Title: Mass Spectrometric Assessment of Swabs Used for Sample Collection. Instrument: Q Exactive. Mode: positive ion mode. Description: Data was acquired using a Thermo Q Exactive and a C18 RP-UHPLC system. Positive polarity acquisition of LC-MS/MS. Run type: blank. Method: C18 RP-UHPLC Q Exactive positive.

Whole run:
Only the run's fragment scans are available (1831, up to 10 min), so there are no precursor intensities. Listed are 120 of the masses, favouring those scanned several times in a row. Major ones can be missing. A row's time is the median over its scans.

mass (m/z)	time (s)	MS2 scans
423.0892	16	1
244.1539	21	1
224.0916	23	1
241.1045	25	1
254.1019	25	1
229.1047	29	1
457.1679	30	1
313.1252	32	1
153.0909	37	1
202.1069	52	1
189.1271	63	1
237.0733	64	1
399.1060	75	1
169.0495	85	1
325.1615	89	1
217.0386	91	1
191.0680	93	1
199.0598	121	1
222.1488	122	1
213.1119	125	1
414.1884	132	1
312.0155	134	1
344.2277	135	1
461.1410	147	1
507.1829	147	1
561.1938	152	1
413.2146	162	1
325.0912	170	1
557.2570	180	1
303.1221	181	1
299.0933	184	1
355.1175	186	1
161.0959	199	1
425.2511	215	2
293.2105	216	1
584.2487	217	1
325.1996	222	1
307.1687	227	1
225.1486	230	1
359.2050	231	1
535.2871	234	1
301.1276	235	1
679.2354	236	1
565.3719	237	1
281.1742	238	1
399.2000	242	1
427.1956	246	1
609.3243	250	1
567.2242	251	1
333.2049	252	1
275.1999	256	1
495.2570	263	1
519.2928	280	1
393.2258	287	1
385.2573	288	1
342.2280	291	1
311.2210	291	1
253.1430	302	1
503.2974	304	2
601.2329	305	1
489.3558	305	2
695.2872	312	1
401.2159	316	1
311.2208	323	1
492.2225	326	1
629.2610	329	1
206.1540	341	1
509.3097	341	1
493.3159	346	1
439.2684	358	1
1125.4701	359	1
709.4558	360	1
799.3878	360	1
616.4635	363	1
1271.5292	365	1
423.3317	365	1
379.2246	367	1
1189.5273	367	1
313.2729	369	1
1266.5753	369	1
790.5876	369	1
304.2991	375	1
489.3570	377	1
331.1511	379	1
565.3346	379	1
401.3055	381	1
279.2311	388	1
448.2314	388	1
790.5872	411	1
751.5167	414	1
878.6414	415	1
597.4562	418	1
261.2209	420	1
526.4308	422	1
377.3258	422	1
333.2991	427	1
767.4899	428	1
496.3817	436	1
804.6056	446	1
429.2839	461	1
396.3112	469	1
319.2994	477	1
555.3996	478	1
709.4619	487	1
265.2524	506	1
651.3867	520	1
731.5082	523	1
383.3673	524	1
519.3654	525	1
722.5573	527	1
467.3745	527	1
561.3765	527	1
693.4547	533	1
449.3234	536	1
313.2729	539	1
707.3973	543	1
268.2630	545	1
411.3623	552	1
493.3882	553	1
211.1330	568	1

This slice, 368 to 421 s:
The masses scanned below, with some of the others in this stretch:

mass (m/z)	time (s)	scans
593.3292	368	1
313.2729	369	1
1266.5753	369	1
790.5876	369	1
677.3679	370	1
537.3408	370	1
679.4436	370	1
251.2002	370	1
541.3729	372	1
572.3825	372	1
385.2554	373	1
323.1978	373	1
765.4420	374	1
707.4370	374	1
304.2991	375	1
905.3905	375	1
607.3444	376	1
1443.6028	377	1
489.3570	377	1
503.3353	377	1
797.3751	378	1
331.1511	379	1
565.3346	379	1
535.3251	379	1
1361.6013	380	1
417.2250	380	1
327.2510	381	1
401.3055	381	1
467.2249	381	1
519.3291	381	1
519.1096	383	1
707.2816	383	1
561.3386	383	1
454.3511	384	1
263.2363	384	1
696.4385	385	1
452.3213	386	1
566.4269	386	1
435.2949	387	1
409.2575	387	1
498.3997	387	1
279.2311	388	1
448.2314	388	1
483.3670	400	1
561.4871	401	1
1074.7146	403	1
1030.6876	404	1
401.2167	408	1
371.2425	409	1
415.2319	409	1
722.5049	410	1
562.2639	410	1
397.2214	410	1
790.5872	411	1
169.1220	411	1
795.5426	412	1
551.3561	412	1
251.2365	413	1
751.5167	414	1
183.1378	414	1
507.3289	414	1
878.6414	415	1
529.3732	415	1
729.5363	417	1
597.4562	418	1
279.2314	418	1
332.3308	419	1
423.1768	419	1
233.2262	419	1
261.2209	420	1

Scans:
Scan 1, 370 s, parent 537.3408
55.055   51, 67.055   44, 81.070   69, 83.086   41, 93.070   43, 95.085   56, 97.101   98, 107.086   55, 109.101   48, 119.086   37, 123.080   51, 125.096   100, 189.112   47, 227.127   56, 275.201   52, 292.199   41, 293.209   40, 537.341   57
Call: Fragments with one fitting formula: 119.086 C9H11+, 109.101 C8H13+, 107.086 C8H11+, 97.101 C7H13+, 95.085 C7H11+, 93.070 C7H9+, 83.086 C6H11+, 81.070 C6H9+, 67.055 C5H7+, 55.055 C4H7+. No confident formula. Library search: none. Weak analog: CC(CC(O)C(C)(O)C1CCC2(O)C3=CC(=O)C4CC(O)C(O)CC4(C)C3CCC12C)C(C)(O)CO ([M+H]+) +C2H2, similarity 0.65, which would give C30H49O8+.

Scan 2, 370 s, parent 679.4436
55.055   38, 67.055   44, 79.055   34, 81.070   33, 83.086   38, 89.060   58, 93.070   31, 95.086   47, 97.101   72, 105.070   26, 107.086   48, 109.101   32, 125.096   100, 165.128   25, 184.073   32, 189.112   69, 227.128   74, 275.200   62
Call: Fragments with one fitting formula: 165.128 C11H17O+, 109.101 C8H13+, 107.086 C8H11+, 105.070 C8H9+, 97.101 C7H13+, 95.086 C7H11+, 93.070 C7H9+, 89.060 C4H9O2+, 83.086 C6H11+, 81.070 C6H9+, 79.055 C6H7+, 67.055 C5H7+, 55.055 C4H7+. Often a marker: 89.060 (polyethylene glycol unit); isomers are possible. Ranked ion formulas (unconfirmed): C38H63O10+ 0.10. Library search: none.

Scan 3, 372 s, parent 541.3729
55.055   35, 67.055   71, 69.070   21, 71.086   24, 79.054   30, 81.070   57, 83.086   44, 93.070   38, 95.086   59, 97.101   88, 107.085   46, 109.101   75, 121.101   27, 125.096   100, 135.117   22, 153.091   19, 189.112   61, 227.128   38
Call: Best ion formula, uncertain: C30H53O8+.
Fragment ions: 55.055 C4H7+ | 67.055 C5H7+ | 69.070 C5H9+ | 71.086 C5H11+ | 79.054 C6H7+ | 81.070 C6H9+ | 83.086 C6H11+ | 93.070 C7H9+ | 95.086 C7H11+ | 97.101 C7H13+ | 107.085 C8H11+ | 109.101 C8H13+ | 135.117 C10H15+ | 153.091 C9H13O2+ | 189.112 C9H17O4+ | 227.128 C12H19O4+

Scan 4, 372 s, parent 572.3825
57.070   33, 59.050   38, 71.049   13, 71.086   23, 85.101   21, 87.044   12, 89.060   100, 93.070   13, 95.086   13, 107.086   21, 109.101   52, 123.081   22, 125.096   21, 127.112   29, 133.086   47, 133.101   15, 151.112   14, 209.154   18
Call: Fragments with one fitting formula: 151.112 C10H15O+, 127.112 C8H15O+, 109.101 C8H13+, 107.086 C8H11+, 95.086 C7H11+, 93.070 C7H9+, 89.060 C4H9O2+, 87.044 C4H7O2+, 85.101 C6H13+, 71.086 C5H11+, 71.049 C4H7O+, 59.050 C3H7O+, 57.070 C4H9+. Often a marker: 89.060 (polyethylene glycol unit); isomers are possible. No confident formula. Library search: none.

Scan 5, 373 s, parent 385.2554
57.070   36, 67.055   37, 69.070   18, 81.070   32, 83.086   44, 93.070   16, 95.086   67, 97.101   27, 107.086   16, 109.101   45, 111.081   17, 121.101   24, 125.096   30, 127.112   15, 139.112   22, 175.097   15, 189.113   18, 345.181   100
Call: Fragments with one fitting formula: 139.112 C9H15O+, 127.112 C8H15O+, 111.081 C7H11O+, 109.101 C8H13+, 107.086 C8H11+, 97.101 C7H13+, 95.086 C7H11+, 93.070 C7H9+, 83.086 C6H11+, 81.070 C6H9+, 69.070 C5H9+, 67.055 C5H7+, 57.070 C4H9+. No confident formula. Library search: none.

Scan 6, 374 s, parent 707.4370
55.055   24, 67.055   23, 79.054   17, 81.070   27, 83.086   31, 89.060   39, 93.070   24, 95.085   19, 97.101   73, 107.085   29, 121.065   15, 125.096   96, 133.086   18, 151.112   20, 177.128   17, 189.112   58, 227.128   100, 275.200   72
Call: Fragments with one fitting formula: 151.112 C10H15O+, 121.065 C8H9O+, 107.085 C8H11+, 97.101 C7H13+, 95.085 C7H11+, 93.070 C7H9+, 89.060 C4H9O2+, 83.086 C6H11+, 81.070 C6H9+, 79.054 C6H7+, 67.055 C5H7+, 55.055 C4H7+. Often a marker: 89.060 (polyethylene glycol unit); isomers are possible. Ranked ion formulas (unconfirmed): C39H63O11+ 0.35. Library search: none.

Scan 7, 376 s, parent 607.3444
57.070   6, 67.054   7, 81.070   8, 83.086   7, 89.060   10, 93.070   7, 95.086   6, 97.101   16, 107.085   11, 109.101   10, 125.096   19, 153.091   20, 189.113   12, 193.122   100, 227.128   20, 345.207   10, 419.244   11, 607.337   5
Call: Fragments with one fitting formula: 109.101 C8H13+, 107.085 C8H11+, 97.101 C7H13+, 95.086 C7H11+, 93.070 C7H9+, 89.060 C4H9O2+, 83.086 C6H11+, 81.070 C6H9+, 67.054 C5H7+, 57.070 C4H9+. Ranked ion formulas (unconfirmed): C33H51O10+ 0.17; C31H52NaO10+ 0.09. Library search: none.

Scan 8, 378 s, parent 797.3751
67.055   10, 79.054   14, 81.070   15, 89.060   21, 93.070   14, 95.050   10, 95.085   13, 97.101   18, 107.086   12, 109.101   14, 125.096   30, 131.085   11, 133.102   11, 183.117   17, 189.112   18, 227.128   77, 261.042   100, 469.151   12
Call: Fragments with one fitting formula: 131.085 C10H11+, 109.101 C8H13+, 107.086 C8H11+, 97.101 C7H13+, 95.085 C7H11+, 95.050 C6H7O+, 93.070 C7H9+, 89.060 C4H9O2+, 81.070 C6H9+, 79.054 C6H7+, 67.055 C5H7+. Often a marker: 89.060 (polyethylene glycol unit); isomers are possible. No confident formula. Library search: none.

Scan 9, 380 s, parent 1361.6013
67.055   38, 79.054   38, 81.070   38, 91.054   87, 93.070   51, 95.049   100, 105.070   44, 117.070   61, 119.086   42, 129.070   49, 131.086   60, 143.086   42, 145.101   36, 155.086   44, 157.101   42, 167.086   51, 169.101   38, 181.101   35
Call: Fragments with one fitting formula: 169.101 C13H13+, 157.101 C12H13+, 155.086 C12H11+, 145.101 C11H13+, 143.086 C11H11+, 131.086 C10H11+, 129.070 C10H9+, 119.086 C9H11+, 117.070 C9H9+, 105.070 C8H9+, 95.049 C6H7O+, 93.070 C7H9+, 91.054 C7H7+, 81.070 C6H9+, 79.054 C6H7+, 67.055 C5H7+. Often a marker: 91.054 (benzyl or tropylium); isomers are possible. No confident formula. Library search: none.

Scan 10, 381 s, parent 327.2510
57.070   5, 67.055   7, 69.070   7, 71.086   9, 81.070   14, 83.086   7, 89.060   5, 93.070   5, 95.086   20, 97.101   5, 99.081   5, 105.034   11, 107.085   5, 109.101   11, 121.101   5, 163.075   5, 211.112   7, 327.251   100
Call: Fragments with one fitting formula: 109.101 C8H13+, 107.085 C8H11+, 99.081 C6H11O+, 97.101 C7H13+, 95.086 C7H11+, 93.070 C7H9+, 89.060 C4H9O2+, 83.086 C6H11+, 81.070 C6H9+, 71.086 C5H11+, 69.070 C5H9+, 67.055 C5H7+, 57.070 C4H9+. Often a marker: 89.060 (polyethylene glycol unit); isomers are possible. No confident formula. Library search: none.

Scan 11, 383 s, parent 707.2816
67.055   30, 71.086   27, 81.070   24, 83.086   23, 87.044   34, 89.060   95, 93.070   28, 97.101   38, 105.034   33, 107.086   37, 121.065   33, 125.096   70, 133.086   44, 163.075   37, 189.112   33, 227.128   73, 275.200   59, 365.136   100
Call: Best ion formula, uncertain: C40H44NaO10+. This ion alone may not settle the call. Estimated probability 0.67.
Fragment ions: 67.055 C5H7+ | 71.086 C5H11+ | 81.070 C6H9+ | 83.086 C6H11+ | 87.044 C4H7O2+ | 93.070 C7H9+ | 97.101 C7H13+ | 105.034 C7H5O+ | 107.086 C8H11+ | 121.065 C8H9O+ | 163.075 C10H11O2+ | 189.112 C9H17O4+ | 227.128 C12H19O4+ | 275.200 C18H27O2+ | 365.136 C20H22NaO5+

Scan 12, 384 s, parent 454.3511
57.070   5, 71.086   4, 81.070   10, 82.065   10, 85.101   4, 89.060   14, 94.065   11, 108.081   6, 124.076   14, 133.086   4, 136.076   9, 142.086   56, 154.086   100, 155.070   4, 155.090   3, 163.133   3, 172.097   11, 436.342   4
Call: Formula only (level 4): C26H47NO5, [M+H]+.
Fragment ions: 57.070 C4H9+ | 81.070 C6H9+ | 82.065 C5H8N+ | 94.065 C6H8N+ | 108.081 C7H10N+ | 124.076 C7H10NO+ | 136.076 C8H10NO+ | 142.086 C7H12NO2+ | 154.086 C8H12NO2+ | 155.070 C8H11O3+ | 172.097 C8H14NO3+

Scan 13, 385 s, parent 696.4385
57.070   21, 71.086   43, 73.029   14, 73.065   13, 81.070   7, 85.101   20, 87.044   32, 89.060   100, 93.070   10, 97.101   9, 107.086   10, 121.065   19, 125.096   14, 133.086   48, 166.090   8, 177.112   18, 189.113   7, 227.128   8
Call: Fragments with one fitting formula: 121.065 C8H9O+, 107.086 C8H11+, 97.101 C7H13+, 93.070 C7H9+, 89.060 C4H9O2+, 87.044 C4H7O2+, 85.101 C6H13+, 81.070 C6H9+, 73.065 C4H9O+, 73.029 C3H5O2+, 71.086 C5H11+, 57.070 C4H9+. Often a marker: 89.060 (polyethylene glycol unit); isomers are possible. No confident formula. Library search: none.

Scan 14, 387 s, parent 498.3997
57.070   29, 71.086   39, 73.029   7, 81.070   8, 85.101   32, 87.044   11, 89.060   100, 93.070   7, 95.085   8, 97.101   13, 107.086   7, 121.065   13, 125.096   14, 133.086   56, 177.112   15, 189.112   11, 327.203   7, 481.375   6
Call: Likely formula C25H52O8 ([M+NH4]+, ion C25H56NO8+). Estimated probability 0.97. Class: Organooxygen compounds.
Fragment ions: 57.070 C4H9+ | 71.086 C5H11+ | 73.029 C3H5O2+ | 81.070 C6H9+ | 85.101 C6H13+ | 87.044 C4H7O2+ | 89.060 C4H9O2+ | 93.070 C7H9+ | 95.085 C7H11+ | 97.101 C7H13+ | 107.086 C8H11+ | 121.065 C8H9O+ | 177.112 C8H17O4+ | 189.112 C9H17O4+ | 327.203 C14H31O8+ | 481.375 C25H53O8+
Structure candidates for C25H52O8 [M+NH4]+, most likely first: CCCCCCCCCCCOCCOCCOCCOCCOCCOCCOCCO 47% | not listed 53%

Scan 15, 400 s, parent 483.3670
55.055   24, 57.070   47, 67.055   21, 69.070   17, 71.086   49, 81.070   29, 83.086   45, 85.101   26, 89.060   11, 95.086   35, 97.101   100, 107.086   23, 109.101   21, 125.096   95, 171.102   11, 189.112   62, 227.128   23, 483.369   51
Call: Formula only (level 4): C28H50O6, [M+H]+.
Fragment ions: 55.055 C4H7+ | 57.070 C4H9+ | 67.055 C5H7+ | 69.070 C5H9+ | 71.086 C5H11+ | 81.070 C6H9+ | 83.086 C6H11+ | 85.101 C6H13+ | 95.086 C7H11+ | 97.101 C7H13+ | 107.086 C8H11+ | 109.101 C8H13+ | 171.102 C9H15O3+ | 189.112 C9H17O4+ | 227.128 C12H19O4+ | 483.369 C28H51O6+ precursor

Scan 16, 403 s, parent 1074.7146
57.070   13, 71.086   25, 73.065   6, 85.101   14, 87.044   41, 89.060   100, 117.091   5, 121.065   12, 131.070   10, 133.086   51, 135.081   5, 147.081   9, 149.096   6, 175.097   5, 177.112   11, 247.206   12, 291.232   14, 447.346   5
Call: Fragments with one fitting formula: 149.096 C10H13O+, 135.081 C9H11O+, 131.070 C6H11O3+, 121.065 C8H9O+, 89.060 C4H9O2+, 87.044 C4H7O2+, 85.101 C6H13+, 73.065 C4H9O+, 71.086 C5H11+, 57.070 C4H9+. Often a marker: 89.060 (polyethylene glycol unit); isomers are possible. No confident formula. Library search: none.

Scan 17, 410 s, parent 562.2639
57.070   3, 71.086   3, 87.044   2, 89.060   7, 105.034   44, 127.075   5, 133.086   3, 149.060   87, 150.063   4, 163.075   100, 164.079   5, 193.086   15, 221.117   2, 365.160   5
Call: Likely formula C29H36O10 ([M+NH4]+, ion C29H40NO10+). Estimated probability 0.90.
Fragment ions: 89.060 C4H9O2+ | 105.034 C7H5O+ | 127.075 C7H11O2+ | 149.060 C9H9O2+ | 163.075 C10H11O2+ | 193.086 C11H13O3+ | 365.160 C19H25O7+

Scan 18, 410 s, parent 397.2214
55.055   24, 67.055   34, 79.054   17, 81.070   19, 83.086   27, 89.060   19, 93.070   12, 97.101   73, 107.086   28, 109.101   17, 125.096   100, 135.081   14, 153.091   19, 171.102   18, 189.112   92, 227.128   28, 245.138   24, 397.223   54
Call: Best ion formula, uncertain: C21H33O7+. This ion alone may not settle the call. Estimated probability 0.90.
Fragment ions: 55.055 C4H7+ | 67.055 C5H7+ | 79.054 C6H7+ | 81.070 C6H9+ | 83.086 C6H11+ | 89.060 C4H9O2+ | 93.070 C7H9+ | 97.101 C7H13+ | 107.086 C8H11+ | 109.101 C8H13+ | 135.081 C9H11O+ | 153.091 C9H13O2+ | 171.102 C9H15O3+ | 189.112 C9H17O4+ | 227.128 C12H19O4+ | 245.138 C12H21O5+ | 397.223 C21H33O7+ precursor

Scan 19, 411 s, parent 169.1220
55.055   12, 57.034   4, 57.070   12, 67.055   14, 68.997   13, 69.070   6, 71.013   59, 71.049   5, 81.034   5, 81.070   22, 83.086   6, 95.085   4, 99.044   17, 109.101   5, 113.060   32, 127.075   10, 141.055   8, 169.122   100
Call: Ion formula C10H17O2+; adduct and structure open. Estimated probability 1.00.
Fragment ions: 55.055 C4H7+ | 57.034 C3H5O+ | 57.070 C4H9+ | 67.055 C5H7+ | 68.997 C3HO2+ | 69.070 C5H9+ | 71.013 C3H3O2+ | 71.049 C4H7O+ | 81.034 C5H5O+ | 81.070 C6H9+ | 83.086 C6H11+ | 95.085 C7H11+ | 99.044 C5H7O2+ | 109.101 C8H13+ | 113.060 C6H9O2+ | 127.075 C7H11O2+ | 169.122 C10H17O2+ precursor

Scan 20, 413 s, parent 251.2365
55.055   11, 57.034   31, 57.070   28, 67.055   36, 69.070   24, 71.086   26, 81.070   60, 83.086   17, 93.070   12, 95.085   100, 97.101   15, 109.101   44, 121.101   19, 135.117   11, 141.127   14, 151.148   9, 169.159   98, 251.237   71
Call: Ion formula C17H31O+; adduct and structure open. Estimated probability 1.00.
Fragment ions: 55.055 C4H7+ | 57.034 C3H5O+ | 57.070 C4H9+ | 67.055 C5H7+ | 69.070 C5H9+ | 71.086 C5H11+ | 81.070 C6H9+ | 83.086 C6H11+ | 93.070 C7H9+ | 95.085 C7H11+ | 97.101 C7H13+ | 109.101 C8H13+ | 135.117 C10H15+ | 141.127 C9H17O+ | 151.148 C11H19+ | 169.159 C11H21O+ | 251.237 C17H31O+ precursor

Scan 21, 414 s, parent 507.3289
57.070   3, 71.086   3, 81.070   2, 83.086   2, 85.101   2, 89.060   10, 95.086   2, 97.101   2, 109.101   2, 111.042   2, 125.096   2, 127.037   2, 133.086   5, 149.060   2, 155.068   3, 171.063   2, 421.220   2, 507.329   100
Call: Likely formula C27H48O7 ([M+Na]+, ion C27H48NaO7+). Estimated probability 0.95.
Fragment ions: 57.070 C4H9+ | 71.086 C5H11+ | 81.070 C6H9+ | 83.086 C6H11+ | 85.101 C6H13+ | 95.086 C7H11+ | 97.101 C7H13+ | 109.101 C8H13+ | 111.042 C4H8NaO2+ | 127.037 C4H8NaO3+ | 149.060 C9H9O2+ | 155.068 C6H12NaO3+ | 171.063 C6H12NaO4+ | 421.220 C21H34NaO7+ | 507.329 C27H48NaO7+ precursor
Structure candidates for C27H48O7 [M+Na]+, most likely first: CCCCCCC(C)(C)c1ccc(OCCOCCOCCOCCOCCOCCO)cc1 35% | CCCCCCCCCc1ccc(OCCOCCOCCOCCOCCOCCO)cc1 6% | not listed 59%

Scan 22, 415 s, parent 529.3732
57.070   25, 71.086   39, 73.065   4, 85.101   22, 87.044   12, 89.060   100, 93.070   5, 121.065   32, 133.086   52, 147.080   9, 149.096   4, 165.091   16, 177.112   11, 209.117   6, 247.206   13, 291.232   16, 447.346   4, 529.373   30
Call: Tentatively CCCCCCCCCc1ccc(OCCOCCOCCOCCOCCOCCOCCO)cc1 or a related isomer (C29H52O8, [M+H]+). Estimated probability 0.53. Class: Phenol ethers.
Fragment ions: 57.070 C4H9+ | 71.086 C5H11+ | 85.101 C6H13+ | 87.044 C4H7O2+ | 93.070 C7H9+ | 121.065 C8H9O+ | 147.080 C10H11O+ | 149.096 C10H13O+ | 165.091 C10H13O2+ | 209.117 C12H17O3+ | 247.206 C17H27O+ | 291.232 C19H31O2+ | 447.346 C28H47O4+ | 529.373 C29H53O8+ precursor
Structure candidates for C29H52O8 [M+H]+, most likely first: CCCCCCCCCc1ccc(OCCOCCOCCOCCOCCOCCOCCO)cc1 43% | CCCCCCC(C)(C)c1ccc(OCCOCCOCCOCCOCCOCCOCCO)cc1 5% | CCCCCCCCCc1ccccc1OCCOCCOCCOCCOCCOCCOCCO 3% | not listed 49%

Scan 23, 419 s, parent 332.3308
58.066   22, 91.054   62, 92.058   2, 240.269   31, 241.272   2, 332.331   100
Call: Ion formula C23H42N+; adduct and structure open. Estimated probability 1.00.
Fragment ions: 58.066 C3H8N+ | 91.054 C7H7+ | 240.269 C16H34N+ | 332.331 C23H42N+ precursor

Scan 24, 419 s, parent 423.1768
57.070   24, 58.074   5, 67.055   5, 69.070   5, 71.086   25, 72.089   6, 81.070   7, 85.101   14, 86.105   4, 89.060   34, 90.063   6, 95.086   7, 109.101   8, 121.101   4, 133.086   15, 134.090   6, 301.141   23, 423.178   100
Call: Fragments with one fitting formula: 109.101 C8H13+, 95.086 C7H11+, 89.060 C4H9O2+, 85.101 C6H13+, 81.070 C6H9+, 71.086 C5H11+, 69.070 C5H9+, 67.055 C5H7+, 57.070 C4H9+. Often a marker: 89.060 (polyethylene glycol unit); isomers are possible. Ranked ion formulas (unconfirmed): C18H32O9P+ 0.49. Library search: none.

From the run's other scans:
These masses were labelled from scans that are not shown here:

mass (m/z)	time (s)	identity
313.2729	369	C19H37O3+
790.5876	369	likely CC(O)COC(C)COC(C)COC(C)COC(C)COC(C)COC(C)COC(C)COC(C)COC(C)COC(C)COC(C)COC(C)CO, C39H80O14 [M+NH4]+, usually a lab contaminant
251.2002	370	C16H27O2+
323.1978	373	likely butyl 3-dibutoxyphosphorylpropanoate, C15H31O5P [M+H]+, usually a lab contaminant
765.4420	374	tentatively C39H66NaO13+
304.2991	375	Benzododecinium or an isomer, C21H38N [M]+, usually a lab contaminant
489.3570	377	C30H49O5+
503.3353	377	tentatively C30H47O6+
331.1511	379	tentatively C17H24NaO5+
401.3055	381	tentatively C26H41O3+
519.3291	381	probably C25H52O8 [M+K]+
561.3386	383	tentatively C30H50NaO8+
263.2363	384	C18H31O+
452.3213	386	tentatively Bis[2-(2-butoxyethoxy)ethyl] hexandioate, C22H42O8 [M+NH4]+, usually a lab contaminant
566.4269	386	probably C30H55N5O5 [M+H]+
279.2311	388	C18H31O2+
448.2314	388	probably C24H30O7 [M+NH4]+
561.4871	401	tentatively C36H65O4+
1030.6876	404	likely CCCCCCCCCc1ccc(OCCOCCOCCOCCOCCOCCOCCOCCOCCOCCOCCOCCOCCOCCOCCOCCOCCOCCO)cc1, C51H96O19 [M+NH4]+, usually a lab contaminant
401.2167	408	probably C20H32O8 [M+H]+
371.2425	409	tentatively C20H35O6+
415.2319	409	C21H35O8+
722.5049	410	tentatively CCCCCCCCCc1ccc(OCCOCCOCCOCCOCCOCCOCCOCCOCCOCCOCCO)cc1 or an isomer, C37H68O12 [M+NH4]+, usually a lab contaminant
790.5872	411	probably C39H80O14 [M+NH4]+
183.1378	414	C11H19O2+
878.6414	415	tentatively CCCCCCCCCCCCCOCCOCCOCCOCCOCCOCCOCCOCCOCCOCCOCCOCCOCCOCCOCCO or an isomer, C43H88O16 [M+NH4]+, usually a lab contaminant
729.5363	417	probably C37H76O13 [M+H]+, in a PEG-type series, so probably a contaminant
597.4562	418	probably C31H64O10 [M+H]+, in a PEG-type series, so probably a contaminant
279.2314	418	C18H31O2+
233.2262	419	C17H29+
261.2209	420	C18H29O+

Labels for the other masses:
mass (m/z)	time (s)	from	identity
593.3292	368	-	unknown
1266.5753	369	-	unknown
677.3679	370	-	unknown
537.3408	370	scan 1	unknown
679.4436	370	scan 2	unknown
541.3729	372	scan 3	tentatively C30H53O8+
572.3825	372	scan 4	unknown
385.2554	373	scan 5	unknown
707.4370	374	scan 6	unknown
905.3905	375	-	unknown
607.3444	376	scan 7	unknown
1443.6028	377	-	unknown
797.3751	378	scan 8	unknown
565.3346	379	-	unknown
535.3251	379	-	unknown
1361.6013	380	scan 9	unknown
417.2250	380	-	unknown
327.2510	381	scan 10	unknown
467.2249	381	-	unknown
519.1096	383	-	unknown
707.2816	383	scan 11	tentatively C40H44NaO10+
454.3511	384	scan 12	probably C26H47NO5 [M+H]+
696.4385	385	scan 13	unknown
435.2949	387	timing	probably [M+H]+ of the molecule that gives 452.3213 (tentatively Bis[2-(2-butoxyethoxy)ethyl] hexandioate), usually a lab contaminant
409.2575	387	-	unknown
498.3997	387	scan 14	probably C25H52O8 [M+NH4]+
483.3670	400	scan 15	probably C28H50O6 [M+H]+
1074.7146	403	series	likely a PEG-type polymer or detergent, in a series with steps of C2H4O
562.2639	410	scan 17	probably C29H36O10 [M+NH4]+
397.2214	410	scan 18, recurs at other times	tentatively C21H33O7+ (perhaps background, or a peak's tail)
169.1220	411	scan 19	C10H17O2+
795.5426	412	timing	probably [M+Na]+ of the molecule that gives 790.5872 (C39H80O14)
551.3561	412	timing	probably [M+Na]+ of the molecule that gives 529.3732 (tentatively CCCCCCCCCc1ccc(OCCOCCOCCOCCOCCOCCOCCO)cc1 or an isomer), usually a lab contaminant
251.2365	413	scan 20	C17H31O+
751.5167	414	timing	probably [M+Na]+ of the molecule that gives 729.5363 (C37H76O13), in a PEG-type series, so probably a contaminant
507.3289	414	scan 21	probably C27H48O7 [M+Na]+
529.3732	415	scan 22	tentatively CCCCCCCCCc1ccc(OCCOCCOCCOCCOCCOCCOCCO)cc1 or an isomer, C29H52O8 [M+H]+, usually a lab contaminant
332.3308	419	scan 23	C23H42N+
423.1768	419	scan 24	unknown

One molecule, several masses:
- At 386 s, 2 masses probably come from one molecule, tentatively Bis[2-(2-butoxyethoxy)ethyl] hexandioate (C22H42O8), usually a lab contaminant: 452.3213 [M+NH4]+ and 435.2949 [M+H]+.
- At 411 s, 2 masses probably come from one molecule, C39H80O14: 790.5872 [M+NH4]+ and 795.5426 [M+Na]+.
- At 415 s, 2 masses probably come from one molecule, tentatively CCCCCCCCCc1ccc(OCCOCCOCCOCCOCCOCCOCCO)cc1 or an isomer (C29H52O8), usually a lab contaminant: 529.3732 [M+H]+ and 551.3561 [M+Na]+.
- At 417 s, 2 masses probably come from one molecule, C37H76O13, in a PEG-type series, so probably a contaminant: 729.5363 [M+H]+ and 751.5167 [M+Na]+.